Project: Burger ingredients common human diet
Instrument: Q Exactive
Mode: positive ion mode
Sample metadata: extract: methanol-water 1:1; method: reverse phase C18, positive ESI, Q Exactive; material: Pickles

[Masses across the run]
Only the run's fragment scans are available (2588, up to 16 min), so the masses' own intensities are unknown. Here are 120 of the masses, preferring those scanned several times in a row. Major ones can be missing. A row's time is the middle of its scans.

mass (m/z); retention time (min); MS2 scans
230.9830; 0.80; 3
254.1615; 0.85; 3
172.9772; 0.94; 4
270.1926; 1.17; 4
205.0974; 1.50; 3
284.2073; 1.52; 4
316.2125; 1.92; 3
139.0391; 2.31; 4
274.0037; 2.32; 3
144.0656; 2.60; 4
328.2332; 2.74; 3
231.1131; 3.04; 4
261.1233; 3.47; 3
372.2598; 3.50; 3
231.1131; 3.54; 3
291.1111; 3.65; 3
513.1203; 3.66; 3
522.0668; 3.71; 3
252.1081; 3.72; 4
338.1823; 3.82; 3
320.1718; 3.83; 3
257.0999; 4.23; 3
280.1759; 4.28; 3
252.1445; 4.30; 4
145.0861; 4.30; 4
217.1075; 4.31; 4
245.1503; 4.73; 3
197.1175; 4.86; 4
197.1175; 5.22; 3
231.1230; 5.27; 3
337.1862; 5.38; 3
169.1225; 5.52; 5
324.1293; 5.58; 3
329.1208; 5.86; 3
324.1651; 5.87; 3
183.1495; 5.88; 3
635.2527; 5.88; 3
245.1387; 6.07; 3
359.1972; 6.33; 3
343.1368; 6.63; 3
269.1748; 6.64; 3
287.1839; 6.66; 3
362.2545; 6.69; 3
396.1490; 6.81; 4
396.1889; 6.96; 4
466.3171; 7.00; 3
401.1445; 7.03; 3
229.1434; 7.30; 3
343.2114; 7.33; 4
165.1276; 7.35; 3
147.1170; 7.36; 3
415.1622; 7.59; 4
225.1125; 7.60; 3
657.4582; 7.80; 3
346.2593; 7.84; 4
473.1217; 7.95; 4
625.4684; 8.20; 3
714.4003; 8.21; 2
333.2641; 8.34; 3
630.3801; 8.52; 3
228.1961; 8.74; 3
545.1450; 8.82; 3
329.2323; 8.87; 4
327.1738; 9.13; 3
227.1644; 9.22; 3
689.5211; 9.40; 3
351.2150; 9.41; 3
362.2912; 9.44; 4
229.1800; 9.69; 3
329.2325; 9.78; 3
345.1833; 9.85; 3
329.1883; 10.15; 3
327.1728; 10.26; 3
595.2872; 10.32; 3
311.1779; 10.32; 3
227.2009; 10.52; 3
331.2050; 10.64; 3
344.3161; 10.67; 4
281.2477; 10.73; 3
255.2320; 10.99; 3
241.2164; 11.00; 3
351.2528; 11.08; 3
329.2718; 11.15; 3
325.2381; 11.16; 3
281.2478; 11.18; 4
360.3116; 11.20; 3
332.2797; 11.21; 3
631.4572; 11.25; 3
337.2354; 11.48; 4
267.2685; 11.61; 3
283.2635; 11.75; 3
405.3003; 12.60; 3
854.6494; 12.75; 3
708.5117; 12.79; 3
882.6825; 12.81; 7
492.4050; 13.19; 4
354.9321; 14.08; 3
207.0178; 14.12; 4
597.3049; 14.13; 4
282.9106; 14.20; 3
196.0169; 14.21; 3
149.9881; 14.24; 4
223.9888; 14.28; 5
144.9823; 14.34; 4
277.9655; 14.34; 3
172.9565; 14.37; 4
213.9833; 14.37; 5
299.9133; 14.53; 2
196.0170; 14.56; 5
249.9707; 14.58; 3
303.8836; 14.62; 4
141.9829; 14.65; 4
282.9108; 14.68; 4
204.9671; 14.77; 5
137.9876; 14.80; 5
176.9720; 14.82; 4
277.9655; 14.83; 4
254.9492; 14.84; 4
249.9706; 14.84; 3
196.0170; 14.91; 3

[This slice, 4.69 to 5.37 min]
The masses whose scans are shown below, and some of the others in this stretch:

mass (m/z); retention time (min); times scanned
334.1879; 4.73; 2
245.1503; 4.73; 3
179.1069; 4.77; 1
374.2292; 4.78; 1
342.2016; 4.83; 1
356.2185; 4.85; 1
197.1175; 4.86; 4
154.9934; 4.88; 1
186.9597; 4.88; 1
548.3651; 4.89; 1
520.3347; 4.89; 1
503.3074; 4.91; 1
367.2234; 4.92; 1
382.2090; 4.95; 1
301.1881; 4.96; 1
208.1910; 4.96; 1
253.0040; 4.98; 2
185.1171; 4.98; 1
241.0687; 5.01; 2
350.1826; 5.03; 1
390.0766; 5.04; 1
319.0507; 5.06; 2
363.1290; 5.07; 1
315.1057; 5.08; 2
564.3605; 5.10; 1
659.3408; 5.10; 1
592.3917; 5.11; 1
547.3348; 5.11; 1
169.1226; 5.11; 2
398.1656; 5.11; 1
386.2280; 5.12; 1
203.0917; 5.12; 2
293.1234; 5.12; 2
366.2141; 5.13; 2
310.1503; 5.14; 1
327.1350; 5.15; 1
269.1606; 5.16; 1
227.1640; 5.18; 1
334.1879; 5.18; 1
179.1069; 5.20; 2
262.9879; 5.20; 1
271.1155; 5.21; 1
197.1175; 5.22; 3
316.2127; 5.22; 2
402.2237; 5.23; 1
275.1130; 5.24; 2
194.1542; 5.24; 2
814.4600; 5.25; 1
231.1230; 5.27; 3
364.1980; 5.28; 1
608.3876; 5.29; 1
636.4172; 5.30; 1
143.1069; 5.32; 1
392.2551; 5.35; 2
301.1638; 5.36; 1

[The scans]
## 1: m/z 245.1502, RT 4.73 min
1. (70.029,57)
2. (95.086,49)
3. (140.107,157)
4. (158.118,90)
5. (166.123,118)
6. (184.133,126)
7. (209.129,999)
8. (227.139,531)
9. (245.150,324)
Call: Ion C11H21N2O4+, likely [M+H]+ of C11H20N2O4; structure open. Estimated probability 0.98.
Assigned peaks: 70.029: C3H4NO+; 95.086: C7H11+; 140.107: C8H14NO+; 158.118: C8H16NO2+ loss of C3H5NO2; 166.123: C10H16NO+ loss of CH5NO3; 184.133: C10H18NO2+ loss of CH3NO2; 209.129: C11H17N2O2+ loss of 2 H2O; 227.139: C11H19N2O3+ loss of H2O; 245.150: C11H21N2O4+ precursor

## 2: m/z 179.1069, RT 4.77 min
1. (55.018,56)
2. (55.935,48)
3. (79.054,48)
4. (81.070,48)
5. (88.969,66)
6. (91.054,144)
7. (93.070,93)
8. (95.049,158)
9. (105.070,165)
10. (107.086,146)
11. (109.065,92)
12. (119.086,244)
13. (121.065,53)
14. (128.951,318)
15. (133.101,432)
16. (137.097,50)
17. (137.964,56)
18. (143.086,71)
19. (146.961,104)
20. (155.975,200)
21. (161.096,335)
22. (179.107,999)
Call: The ion is C11H15O2+. Estimated probability 1.00.
Assigned peaks: 55.018: C3H3O+; 79.054: C6H7+; 81.070: C6H9+ loss of C5H6O2; 91.054: C7H7+ loss of C4H8O2; 93.070: C7H9+ loss of C4H6O2; 95.049: C6H7O+ loss of C5H8O; 105.070: C8H9+ loss of C3H6O2; 107.086: C8H11+ loss of C3H4O2; 109.065: C7H9O+ loss of C4H6O; 119.086: C9H11+ loss of C2H4O2; 121.065: C8H9O+ loss of C3H6O; 137.097: C9H13O+ loss of C2H2O; 143.086: C11H11+ loss of 2 H2O; 161.096: C11H13O+ loss of H2O; 179.107: C11H15O2+ precursor

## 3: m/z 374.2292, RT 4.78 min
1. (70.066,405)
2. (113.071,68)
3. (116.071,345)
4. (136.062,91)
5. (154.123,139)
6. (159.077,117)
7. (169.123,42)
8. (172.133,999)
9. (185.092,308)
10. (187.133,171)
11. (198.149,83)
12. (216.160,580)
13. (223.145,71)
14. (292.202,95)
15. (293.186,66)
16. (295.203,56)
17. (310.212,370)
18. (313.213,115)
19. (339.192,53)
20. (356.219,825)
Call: Ion C17H32N3O6+, likely [M+H]+ of C17H31N3O6; structure open. Estimated probability 0.70.
Assigned peaks: 70.066: C4H8N+; 113.071: C5H9N2O+; 116.071: C5H10NO2+; 154.123: C9H16NO+; 159.077: C6H11N2O3+; 169.123: C10H17O2+; 172.133: C9H18NO2+; 185.092: C8H13N2O3+; 187.133: C10H19O3+; 198.149: C11H20NO2+; 216.160: C11H22NO3+; 223.145: C12H19N2O2+; 292.202: C16H26N3O2+; 293.186: C16H25N2O3+; 295.203: C16H27N2O3+ loss of CH5NO3; 310.212: C16H28N3O3+ loss of CH2O2 + H2O; 313.213: C16H29N2O4+ loss of CH3NO2; 339.192: C17H27N2O5+ loss of H2O + NH3; 356.219: C17H30N3O5+ loss of H2O

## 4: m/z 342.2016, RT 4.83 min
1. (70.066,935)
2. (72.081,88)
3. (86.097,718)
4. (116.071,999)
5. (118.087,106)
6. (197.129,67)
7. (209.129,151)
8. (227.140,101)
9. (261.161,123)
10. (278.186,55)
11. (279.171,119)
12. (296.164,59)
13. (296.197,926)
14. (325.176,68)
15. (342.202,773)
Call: The ion is C16H28N3O5+. Estimated probability 0.95.
Assigned peaks: 70.066: C4H8N+; 72.081: C4H10N+; 86.097: C5H12N+; 116.071: C5H10NO2+; 118.087: C5H12NO2+; 197.129: C10H17N2O2+; 209.129: C11H17N2O2+; 227.140: C11H19N2O3+; 261.161: C15H21N2O2+; 278.186: C15H24N3O2+ loss of CH2O2 + H2O; 279.171: C15H23N2O3+ loss of CH5NO2; 296.197: C15H26N3O3+ loss of CH2O2; 325.176: C16H25N2O5+ loss of NH3; 342.202: C16H28N3O5+ precursor

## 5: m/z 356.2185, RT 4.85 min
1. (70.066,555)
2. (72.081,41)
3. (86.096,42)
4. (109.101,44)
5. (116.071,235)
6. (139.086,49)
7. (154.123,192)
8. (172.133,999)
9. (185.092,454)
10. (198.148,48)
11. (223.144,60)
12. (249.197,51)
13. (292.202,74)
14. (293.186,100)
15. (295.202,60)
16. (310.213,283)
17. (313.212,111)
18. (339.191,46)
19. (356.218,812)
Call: Comes out with scan 3, and together they fit one molecule, C17H31N3O6, as [M+H]+ there and [M+H-H2O]+ here. That would make the ion C17H30N3O5+.
Assigned peaks: 70.066: C4H8N+; 72.081: C4H10N+; 86.096: C5H12N+; 109.101: C8H13+; 116.071: C5H10NO2+; 139.086: C7H11N2O+; 154.123: C9H16NO+; 172.133: C9H18NO2+; 185.092: C8H13N2O3+; 198.148: C11H20NO2+; 223.144: C12H19N2O2+; 249.197: C15H25N2O+; 292.202: C16H26N3O2+ loss of CH2O2 + H2O; 293.186: C16H25N2O3+ loss of CH5NO2; 295.202: C16H27N2O3+ loss of CH3NO2; 310.213: C16H28N3O3+ loss of CH2O2; 313.212: C16H29N2O4+ loss of HNCO; 339.191: C17H27N2O5+ loss of NH3; 356.218: C17H30N3O5+ precursor

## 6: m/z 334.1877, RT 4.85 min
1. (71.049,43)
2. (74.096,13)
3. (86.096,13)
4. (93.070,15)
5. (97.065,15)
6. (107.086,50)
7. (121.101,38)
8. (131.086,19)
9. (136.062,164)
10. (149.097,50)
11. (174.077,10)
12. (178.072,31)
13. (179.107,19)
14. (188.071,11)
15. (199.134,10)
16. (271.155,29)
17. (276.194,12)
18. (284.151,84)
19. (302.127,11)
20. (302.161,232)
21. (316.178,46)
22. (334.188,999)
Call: Best formula C16H23N5O3 as [M+H]+; not identified further.
Assigned peaks: 71.049: C4H7O+; 74.096: C4H12N+; 86.096: C5H12N+; 93.070: C7H9+; 97.065: C6H9O+; 107.086: C8H11+; 131.086: C10H11+; 136.062: C5H6N5+; 149.097: C10H13O+; 174.077: C8H8N5+; 178.072: C7H8N5O+; 179.107: C11H15O2+; 188.071: C11H10NO2+; 199.134: C11H19O3+; 271.155: C15H19N4O+ loss of CH5NO2; 284.151: C15H18N5O+; 302.161: C15H20N5O2+ loss of CH4O; 316.178: C16H22N5O2+ loss of H2O; 334.188: C16H24N5O3+ precursor

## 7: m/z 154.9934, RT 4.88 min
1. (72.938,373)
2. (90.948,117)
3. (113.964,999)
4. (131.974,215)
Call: Reads as inorganic or metal-containing ion. Estimated probability 0.80.

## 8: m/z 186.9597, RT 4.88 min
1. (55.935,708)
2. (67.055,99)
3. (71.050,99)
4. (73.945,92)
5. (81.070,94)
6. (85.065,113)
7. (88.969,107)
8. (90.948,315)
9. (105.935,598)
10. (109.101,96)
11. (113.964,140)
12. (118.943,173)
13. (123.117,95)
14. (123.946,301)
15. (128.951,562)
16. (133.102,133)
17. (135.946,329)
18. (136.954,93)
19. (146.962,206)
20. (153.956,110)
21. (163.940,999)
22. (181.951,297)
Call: Reads as inorganic or metal-containing ion. Estimated probability 0.80.

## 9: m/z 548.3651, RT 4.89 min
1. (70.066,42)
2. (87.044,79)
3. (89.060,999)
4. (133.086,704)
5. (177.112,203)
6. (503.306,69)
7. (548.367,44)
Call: Ion C24H54NO12+, likely [M+NH4]+ of C24H50O12; structure open. Estimated probability 0.94. Likely class: Organooxygen compounds.
Assigned peaks: 87.044: C4H7O2+; 89.060: C4H9O2+; 177.112: C8H17O4+; 503.306: C22H47O12+ loss of C2H7N; 548.367: C24H54NO12+ precursor
Structure candidates for C24H50O12 [M+NH4]+, most likely first: CCOCCOCCOCCOCCOCCOCCOCCOCCOCCOCCOCCO (in silico): 13%; none of these: 87%

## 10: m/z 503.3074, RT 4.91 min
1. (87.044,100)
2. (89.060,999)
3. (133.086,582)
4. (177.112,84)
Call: [M+H]+, C22H46O12, C(COCCOCCOCCO)OCCOCCOCCOCCOCCOCCOCCO, undecaethylene glycol [level 2] No standard was run, so an isomer is possible. Belongs to Organic oxygen compounds > Organooxygen compounds.
Assigned peaks: 87.044: C4H7O2+; 89.060: C4H9O2+ (piece *CCOCCO); 177.112: C8H17O4+ (piece *CCOCCOCCOCCO)

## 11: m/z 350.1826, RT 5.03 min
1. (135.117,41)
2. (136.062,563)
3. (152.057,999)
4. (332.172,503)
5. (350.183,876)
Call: Ion C16H24N5O4+, likely [M+H]+ of C16H23N5O4; structure open. Estimated probability 0.95.
Assigned peaks: 136.062: C5H6N5+; 152.057: C5H6N5O+; 332.172: C16H22N5O3+ loss of H2O; 350.183: C16H24N5O4+ precursor
Structure candidates for C16H23N5O4 [M+H]+, most likely first: O=C(O)CCCCCCCCCC(=O)Nc1nc2[nH]cnc2c(=O)[nH]1 (in silico): 21%; none of these: 79%

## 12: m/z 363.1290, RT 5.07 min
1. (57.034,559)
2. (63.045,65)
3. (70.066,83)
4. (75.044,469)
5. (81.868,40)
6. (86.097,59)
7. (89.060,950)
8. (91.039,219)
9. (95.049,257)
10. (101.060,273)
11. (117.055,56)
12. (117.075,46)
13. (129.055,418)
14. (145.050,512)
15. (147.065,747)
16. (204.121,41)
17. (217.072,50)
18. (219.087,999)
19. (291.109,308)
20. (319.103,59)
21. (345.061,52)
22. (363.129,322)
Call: Tentative composition C15H23O10+. Estimated probability 0.62.
Assigned peaks: 57.034: C3H5O+; 63.045: C2H7O2+; 75.044: C3H7O2+; 89.060: C4H9O2+; 91.039: C3H7O3+; 95.049: C6H7O+; 101.060: C5H9O2+; 117.055: C5H9O3+; 129.055: C6H9O3+; 145.050: C6H9O4+; 147.065: C6H11O4+; 219.087: C9H15O6+; 291.109: C12H19O8+ loss of C3H4O2; 319.103: C13H19O9+ loss of C2H4O; 363.129: C15H23O10+ precursor

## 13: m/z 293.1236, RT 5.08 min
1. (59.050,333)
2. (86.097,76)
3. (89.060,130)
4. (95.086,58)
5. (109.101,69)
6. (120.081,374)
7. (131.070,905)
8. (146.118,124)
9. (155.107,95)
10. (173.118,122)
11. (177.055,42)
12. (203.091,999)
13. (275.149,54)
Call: Losses from the precursor: C6H10O5 to 131.070. Low-mass fragments fit 173.118 C9H17O3+, 155.107 C9H15O2+, 146.118 C7H16NO2+, 131.070 C6H11O3+, 120.081 C8H10N+, 95.086 C7H11+, 89.060 C4H9O2+, 86.097 C5H12N+, 59.050 C3H7O+.

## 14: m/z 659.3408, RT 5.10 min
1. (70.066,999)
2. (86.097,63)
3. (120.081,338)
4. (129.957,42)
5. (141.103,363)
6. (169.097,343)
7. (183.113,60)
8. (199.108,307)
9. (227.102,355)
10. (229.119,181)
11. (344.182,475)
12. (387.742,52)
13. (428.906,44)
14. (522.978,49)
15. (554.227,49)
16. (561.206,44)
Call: Ion C32H47N6O9+, likely [M+H]+ of C32H46N6O9; structure open. Estimated probability 0.98. Likely class: Carboxylic acids and derivatives.
Assigned peaks: 70.066: C4H8N+; 86.097: C5H12N+; 120.081: C8H10N+; 141.103: C7H13N2O+; 169.097: C8H13N2O2+; 183.113: C9H15N2O2+; 199.108: C9H15N2O3+; 227.102: C10H15N2O4+; 229.119: C10H17N2O4+; 344.182: C15H26N3O6+
Structure candidates for C32H46N6O9 [M+H]+, most likely first: CC(N)C(=O)N1CCCC1C(=O)NC(Cc1ccccc1)C(=O)N1CCCC1C(=O)NC(CCC(=O)O)C(=O)NC(C(=O)O)C(C)C (in silico): 24%; none of these: 76%

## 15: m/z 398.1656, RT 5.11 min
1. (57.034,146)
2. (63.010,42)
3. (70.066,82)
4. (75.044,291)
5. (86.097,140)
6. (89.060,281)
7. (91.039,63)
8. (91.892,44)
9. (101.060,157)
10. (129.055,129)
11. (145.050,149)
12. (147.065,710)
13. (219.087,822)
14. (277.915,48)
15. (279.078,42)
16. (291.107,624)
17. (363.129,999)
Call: Ion C15H28NO11+, likely [M+NH4]+ of C15H24O11; structure open. Estimated probability 1.00.
Assigned peaks: 57.034: C3H5O+; 75.044: C3H7O2+; 89.060: C4H9O2+; 91.039: C3H7O3+; 101.060: C5H9O2+; 129.055: C6H9O3+; 145.050: C6H9O4+; 147.065: C6H11O4+; 219.087: C9H15O6+; 291.107: C12H19O8+; 363.129: C15H23O10+ loss of H2O + NH3
Structure candidates for C15H24O11 [M+NH4]+, most likely first: CC(O)C(=O)OCC(COC(=O)C(C)OC(=O)C(C)O)OC(=O)C(C)O: 15%; CC(O)C(=O)OC(C)C(=O)OCC(O)COC(=O)C(C)OC(=O)C(C)O (in silico): 4%; none of these: 81%

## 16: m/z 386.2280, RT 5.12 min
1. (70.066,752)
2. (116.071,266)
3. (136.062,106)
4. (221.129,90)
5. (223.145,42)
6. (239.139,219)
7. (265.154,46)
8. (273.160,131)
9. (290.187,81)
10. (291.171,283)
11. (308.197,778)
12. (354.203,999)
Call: Low-mass fragments fit 136.062 C5H6N5+, 116.071 C5H10NO2+, 70.066 C4H8N+. Formula candidates: C18H32N3O6+, score 0.11.

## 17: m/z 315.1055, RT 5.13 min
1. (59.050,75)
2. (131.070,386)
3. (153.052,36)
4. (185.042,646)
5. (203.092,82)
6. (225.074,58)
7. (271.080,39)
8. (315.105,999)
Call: Ion C12H20NaO8+, likely [M+Na]+ of C12H20O8; structure open. Estimated probability 0.98.
Assigned peaks: 59.050: C3H7O+; 131.070: C6H11O3+; 153.052: C6H10NaO3+; 185.042: C6H10NaO5+; 203.092: C9H15O5+; 225.074: C9H14NaO5+ loss of C3H6O3; 271.080: C10H16NaO7+ loss of C2H4O; 315.105: C12H20NaO8+ precursor

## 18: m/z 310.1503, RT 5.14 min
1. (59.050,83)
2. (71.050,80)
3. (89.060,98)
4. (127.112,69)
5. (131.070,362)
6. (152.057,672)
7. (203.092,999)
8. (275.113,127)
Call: Comes out with scan 17, and together they fit one molecule, C12H20O8, as [M+Na]+ there and [M+NH4]+ here. That would make the ion C12H24NO8+.
Assigned peaks: 59.050: C3H7O+; 71.050: C4H7O+; 89.060: C4H9O2+; 127.112: C8H15O+; 131.070: C6H11O3+; 203.092: C9H15O5+; 275.113: C12H19O7+ loss of H2O + NH3

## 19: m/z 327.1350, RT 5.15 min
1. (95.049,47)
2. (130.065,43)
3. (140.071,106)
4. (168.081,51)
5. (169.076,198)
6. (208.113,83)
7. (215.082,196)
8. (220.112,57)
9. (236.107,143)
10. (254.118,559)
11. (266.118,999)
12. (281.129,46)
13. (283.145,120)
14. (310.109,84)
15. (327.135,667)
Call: Best formula C18H18N2O4 as [M+H]+; not identified further.
Assigned peaks: 95.049: C6H7O+; 130.065: C9H8N+; 140.071: C7H10NO2+; 168.081: C12H10N+; 169.076: C11H9N2+; 208.113: C15H14N+; 215.082: C12H11N2O2+; 220.112: C16H14N+; 236.107: C16H14NO+ loss of C2H5NO3; 254.118: C16H16NO2+ loss of C2H3NO2; 266.118: C17H16NO2+ loss of CH3NO2; 281.129: C17H17N2O2+ loss of CH2O2; 283.145: C17H19N2O2+ loss of CO2; 310.109: C18H16NO4+ loss of NH3; 327.135: C18H19N2O4+ precursor

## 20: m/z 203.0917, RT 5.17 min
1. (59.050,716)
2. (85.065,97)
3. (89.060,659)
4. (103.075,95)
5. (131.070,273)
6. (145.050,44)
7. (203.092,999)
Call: Precursor ion composition C9H15O5+; no structure assigned.
Assigned peaks: 59.050: C3H7O+; 85.065: C5H9O+; 89.060: C4H9O2+; 103.075: C5H11O2+; 131.070: C6H11O3+ loss of C3H4O2; 145.050: C6H9O4+ loss of C3H6O; 203.092: C9H15O5+ precursor

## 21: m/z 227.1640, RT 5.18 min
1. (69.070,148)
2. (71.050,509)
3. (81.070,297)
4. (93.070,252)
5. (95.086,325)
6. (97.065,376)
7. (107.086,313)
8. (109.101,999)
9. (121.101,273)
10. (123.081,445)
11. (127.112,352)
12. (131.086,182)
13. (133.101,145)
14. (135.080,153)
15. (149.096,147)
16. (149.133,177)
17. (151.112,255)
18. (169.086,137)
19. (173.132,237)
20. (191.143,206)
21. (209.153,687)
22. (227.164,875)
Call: Ion C13H23O3+, likely [M+H]+ of C13H22O3; structure open. Estimated probability 0.86.
Assigned peaks: 69.070: C5H9+; 71.050: C4H7O+; 81.070: C6H9+; 93.070: C7H9+; 95.086: C7H11+; 97.065: C6H9O+; 107.086: C8H11+; 109.101: C8H13+; 123.081: C8H11O+; 127.112: C8H15O+; 131.086: C10H11+; 149.096: C10H13O+; 149.133: C11H17+ loss of C2H6O3; 151.112: C10H15O+ loss of C3H8O2; 169.086: C9H13O3+ loss of C4H10; 173.132: C13H17+ loss of 3 H2O; 191.143: C13H19O+ loss of 2 H2O; 209.153: C13H21O2+ loss of H2O; 227.164: C13H23O3+ precursor
Structure candidates for C13H22O3 [M+H]+, most likely first: 6,6-dimethyl-2,5,10-undecanetrione, CC(=O)CCCC(C)(C)C(=O)CCC(C)=O: 19%; none of these: 81%

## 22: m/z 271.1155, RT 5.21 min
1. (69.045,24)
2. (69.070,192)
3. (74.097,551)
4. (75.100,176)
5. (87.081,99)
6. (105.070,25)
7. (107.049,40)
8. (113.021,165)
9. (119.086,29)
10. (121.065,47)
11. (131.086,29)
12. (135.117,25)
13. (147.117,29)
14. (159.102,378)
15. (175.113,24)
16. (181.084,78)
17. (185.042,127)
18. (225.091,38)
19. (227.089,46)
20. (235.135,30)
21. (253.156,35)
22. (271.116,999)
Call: Ion C11H20NaO6+, likely [M+Na]+ of C11H20O6; structure open. Estimated probability 0.95.
Assigned peaks: 69.070: C5H9+; 87.081: C5H11O+; 105.070: C8H9+; 107.049: C7H7O+; 113.021: C3H6NaO3+; 119.086: C9H11+; 121.065: C8H9O+; 131.086: C10H11+; 159.102: C8H15O3+; 181.084: C8H14NaO3+ loss of C3H6O3; 185.042: C6H10NaO5+ loss of C5H10O; 227.089: C9H16NaO5+ loss of C2H4O; 271.116: C11H20NaO6+ precursor
Structure candidates for C11H20O6 [M+Na]+, most likely first: CC(O)C(=O)OCC(C)(C)COC(=O)C(C)O (in silico): 16%; 5-(2-hydroxypropanoyloxy)pentyl 2-hydroxypropanoate, CC(O)C(=O)OCCCCCOC(=O)C(C)O: 9%; none of these: 75%

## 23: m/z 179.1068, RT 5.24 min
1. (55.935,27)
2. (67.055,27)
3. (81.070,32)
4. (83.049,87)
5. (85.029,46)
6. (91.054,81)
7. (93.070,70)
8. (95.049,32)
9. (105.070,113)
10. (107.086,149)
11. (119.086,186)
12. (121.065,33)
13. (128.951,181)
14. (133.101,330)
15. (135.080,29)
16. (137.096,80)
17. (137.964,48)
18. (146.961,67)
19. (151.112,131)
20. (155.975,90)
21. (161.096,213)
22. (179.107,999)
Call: The ion is C11H15O2+. Estimated probability 1.00.
Assigned peaks: 67.055: C5H7+; 81.070: C6H9+ loss of C5H6O2; 83.049: C5H7O+ loss of C6H8O; 85.029: C4H5O2+ loss of C7H10; 91.054: C7H7+ loss of C4H8O2; 93.070: C7H9+ loss of C4H6O2; 95.049: C6H7O+ loss of C5H8O; 105.070: C8H9+ loss of C3H6O2; 107.086: C8H11+ loss of C3H4O2; 119.086: C9H11+ loss of C2H4O2; 121.065: C8H9O+ loss of C3H6O; 135.080: C9H11O+ loss of C2H4O; 137.096: C9H13O+ loss of C2H2O; 151.112: C10H15O+ loss of CO; 161.096: C11H13O+ loss of H2O; 179.107: C11H15O2+ precursor
Structure candidates for C11H16O3 [M+H-H2O]+, most likely first: Loliolide, CC1(C)CC(O)CC2(C)OC(=O)C=C12: 18%; none of these: 82%

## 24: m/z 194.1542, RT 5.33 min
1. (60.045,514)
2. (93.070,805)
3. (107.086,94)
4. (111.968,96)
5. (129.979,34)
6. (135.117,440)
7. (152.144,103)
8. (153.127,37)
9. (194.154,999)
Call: The ion is C12H20NO+. Estimated probability 0.99.
Assigned peaks: 60.045: C2H6NO+; 93.070: C7H9+; 107.086: C8H11+ loss of C4H9NO; 152.144: C10H18N+ loss of C2H2O; 153.127: C10H17O+ loss of C2H3N; 194.154: C12H20NO+ precursor

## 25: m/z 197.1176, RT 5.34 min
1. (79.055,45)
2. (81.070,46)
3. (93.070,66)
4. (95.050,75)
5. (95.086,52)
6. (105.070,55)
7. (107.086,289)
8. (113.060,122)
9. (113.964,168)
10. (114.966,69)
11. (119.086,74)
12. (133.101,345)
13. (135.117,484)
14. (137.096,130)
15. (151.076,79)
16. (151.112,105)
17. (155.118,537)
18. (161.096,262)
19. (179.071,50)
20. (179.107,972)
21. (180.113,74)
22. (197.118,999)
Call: Likely Loliolide, CC1(C)CC(O)CC2(C)OC(=O)C=C12 (C11H16O3, [M+H]+). Estimated probability 0.82. Likely class: Benzofurans.
Assigned peaks: 79.055: C6H7+; 81.070: C6H9+; 93.070: C7H9+; 95.050: C6H7O+; 95.086: C7H11+; 105.070: C8H9+ loss of C3H8O3; 107.086: C8H11+ loss of C3H6O3; 113.060: C6H9O2+ loss of C5H8O; 119.086: C9H11+ loss of C2H6O3; 137.096: C9H13O+ loss of C2H4O2; 151.076: C9H11O2+ loss of C2H6O; 151.112: C10H15O+ loss of CH2O2; 161.096: C11H13O+ loss of 2 H2O; 179.107: C11H15O2+ loss of H2O; 197.118: C11H17O3+ precursor
Structure candidates for C11H16O3 [M+H]+, most likely first: Loliolide, CC1(C)CC(O)CC2(C)OC(=O)C=C12: 82%; none of these: 18%

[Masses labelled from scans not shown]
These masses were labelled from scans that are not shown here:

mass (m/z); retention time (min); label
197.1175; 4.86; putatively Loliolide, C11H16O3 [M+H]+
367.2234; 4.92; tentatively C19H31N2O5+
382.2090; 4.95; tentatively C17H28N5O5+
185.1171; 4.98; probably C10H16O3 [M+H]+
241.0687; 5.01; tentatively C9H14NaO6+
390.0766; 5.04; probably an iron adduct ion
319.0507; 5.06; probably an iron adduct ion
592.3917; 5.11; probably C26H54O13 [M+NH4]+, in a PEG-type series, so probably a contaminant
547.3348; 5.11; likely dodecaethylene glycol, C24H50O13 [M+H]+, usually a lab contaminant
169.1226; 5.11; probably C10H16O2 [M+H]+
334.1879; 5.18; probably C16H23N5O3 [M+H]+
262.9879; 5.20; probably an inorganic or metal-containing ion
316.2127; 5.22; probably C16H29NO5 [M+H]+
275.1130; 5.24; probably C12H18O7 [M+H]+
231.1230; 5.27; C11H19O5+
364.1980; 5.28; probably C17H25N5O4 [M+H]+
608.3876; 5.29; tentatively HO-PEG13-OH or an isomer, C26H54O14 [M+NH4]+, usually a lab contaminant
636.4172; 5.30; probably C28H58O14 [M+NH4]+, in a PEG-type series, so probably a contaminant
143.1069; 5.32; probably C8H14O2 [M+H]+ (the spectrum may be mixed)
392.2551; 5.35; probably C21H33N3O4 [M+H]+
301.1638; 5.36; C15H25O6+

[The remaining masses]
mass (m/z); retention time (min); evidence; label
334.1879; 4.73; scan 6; probably C16H23N5O3 [M+H]+
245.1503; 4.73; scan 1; probably C11H20N2O4 [M+H]+
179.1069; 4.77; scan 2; C11H15O2+
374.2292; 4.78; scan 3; probably C17H31N3O6 [M+H]+
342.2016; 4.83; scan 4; C16H28N3O5+
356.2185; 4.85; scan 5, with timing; probably [M+H-H2O]+ of the molecule that gives 374.2292 (C17H31N3O6)
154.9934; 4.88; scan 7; probably an inorganic or metal-containing ion
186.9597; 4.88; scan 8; probably an inorganic or metal-containing ion
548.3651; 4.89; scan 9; probably C24H50O12 [M+NH4]+, in a PEG-type series, so probably a contaminant
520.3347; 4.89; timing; probably [M+NH4]+ of the molecule that gives 503.3074 (putatively undecaethylene glycol), usually a lab contaminant
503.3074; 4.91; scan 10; putatively undecaethylene glycol, C22H46O12 [M+H]+, usually a lab contaminant
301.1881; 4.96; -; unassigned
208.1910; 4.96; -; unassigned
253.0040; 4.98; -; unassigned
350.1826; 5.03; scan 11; probably C16H23N5O4 [M+H]+
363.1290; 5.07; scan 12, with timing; probably [M+H-H2O]+ of the molecule that gives 398.1656 (C15H24O11)
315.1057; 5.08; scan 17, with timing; probably [M+Na]+ of the molecule that gives 310.1503 (C12H20O8)
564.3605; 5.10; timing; probably [M+NH4]+ of the molecule that gives 547.3348 (likely dodecaethylene glycol), usually a lab contaminant
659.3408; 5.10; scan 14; probably C32H46N6O9 [M+H]+
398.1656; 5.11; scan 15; probably C15H24O11 [M+NH4]+
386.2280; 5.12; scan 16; unassigned
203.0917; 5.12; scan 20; C9H15O5+
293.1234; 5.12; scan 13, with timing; probably [M+H]+ of the molecule that gives 310.1503 (C12H20O8)
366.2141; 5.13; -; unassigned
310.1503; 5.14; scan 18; probably C12H20O8 [M+NH4]+
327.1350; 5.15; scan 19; probably C18H18N2O4 [M+H]+
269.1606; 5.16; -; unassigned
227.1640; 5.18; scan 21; probably C13H22O3 [M+H]+
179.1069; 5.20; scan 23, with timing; probably [M+H-H2O]+ of the molecule that gives 197.1175 (likely Loliolide)
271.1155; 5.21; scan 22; probably C11H20O6 [M+Na]+
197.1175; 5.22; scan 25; likely Loliolide, C11H16O3 [M+H]+
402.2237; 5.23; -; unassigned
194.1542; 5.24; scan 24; C12H20NO+
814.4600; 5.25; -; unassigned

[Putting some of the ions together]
- At 4.78 min, 2 masses probably come from one molecule, C17H31N3O6: 374.2292 [M+H]+ and 356.2185 [M+H-H2O]+.
- At 4.91 min, 2 masses probably come from one molecule, putatively undecaethylene glycol (C22H46O12), usually a lab contaminant: 503.3074 [M+H]+ and 520.3347 [M+NH4]+.
- At 5.11 min, 2 masses probably come from one molecule, likely dodecaethylene glycol (C24H50O13), usually a lab contaminant: 547.3348 [M+H]+ and 564.3605 [M+NH4]+.
- At 5.11 min, 2 masses probably come from one molecule, C15H24O11: 398.1656 [M+NH4]+ and 363.1290 [M+H-H2O]+.
- At 5.14 min, 3 masses probably come from one molecule, C12H20O8: 310.1503 [M+NH4]+, 293.1234 [M+H]+ and 315.1057 [M+Na]+.
- At 5.22 min, 2 masses probably come from one molecule, likely Loliolide (C11H16O3): 197.1175 [M+H]+ and 179.1069 [M+H-H2O]+.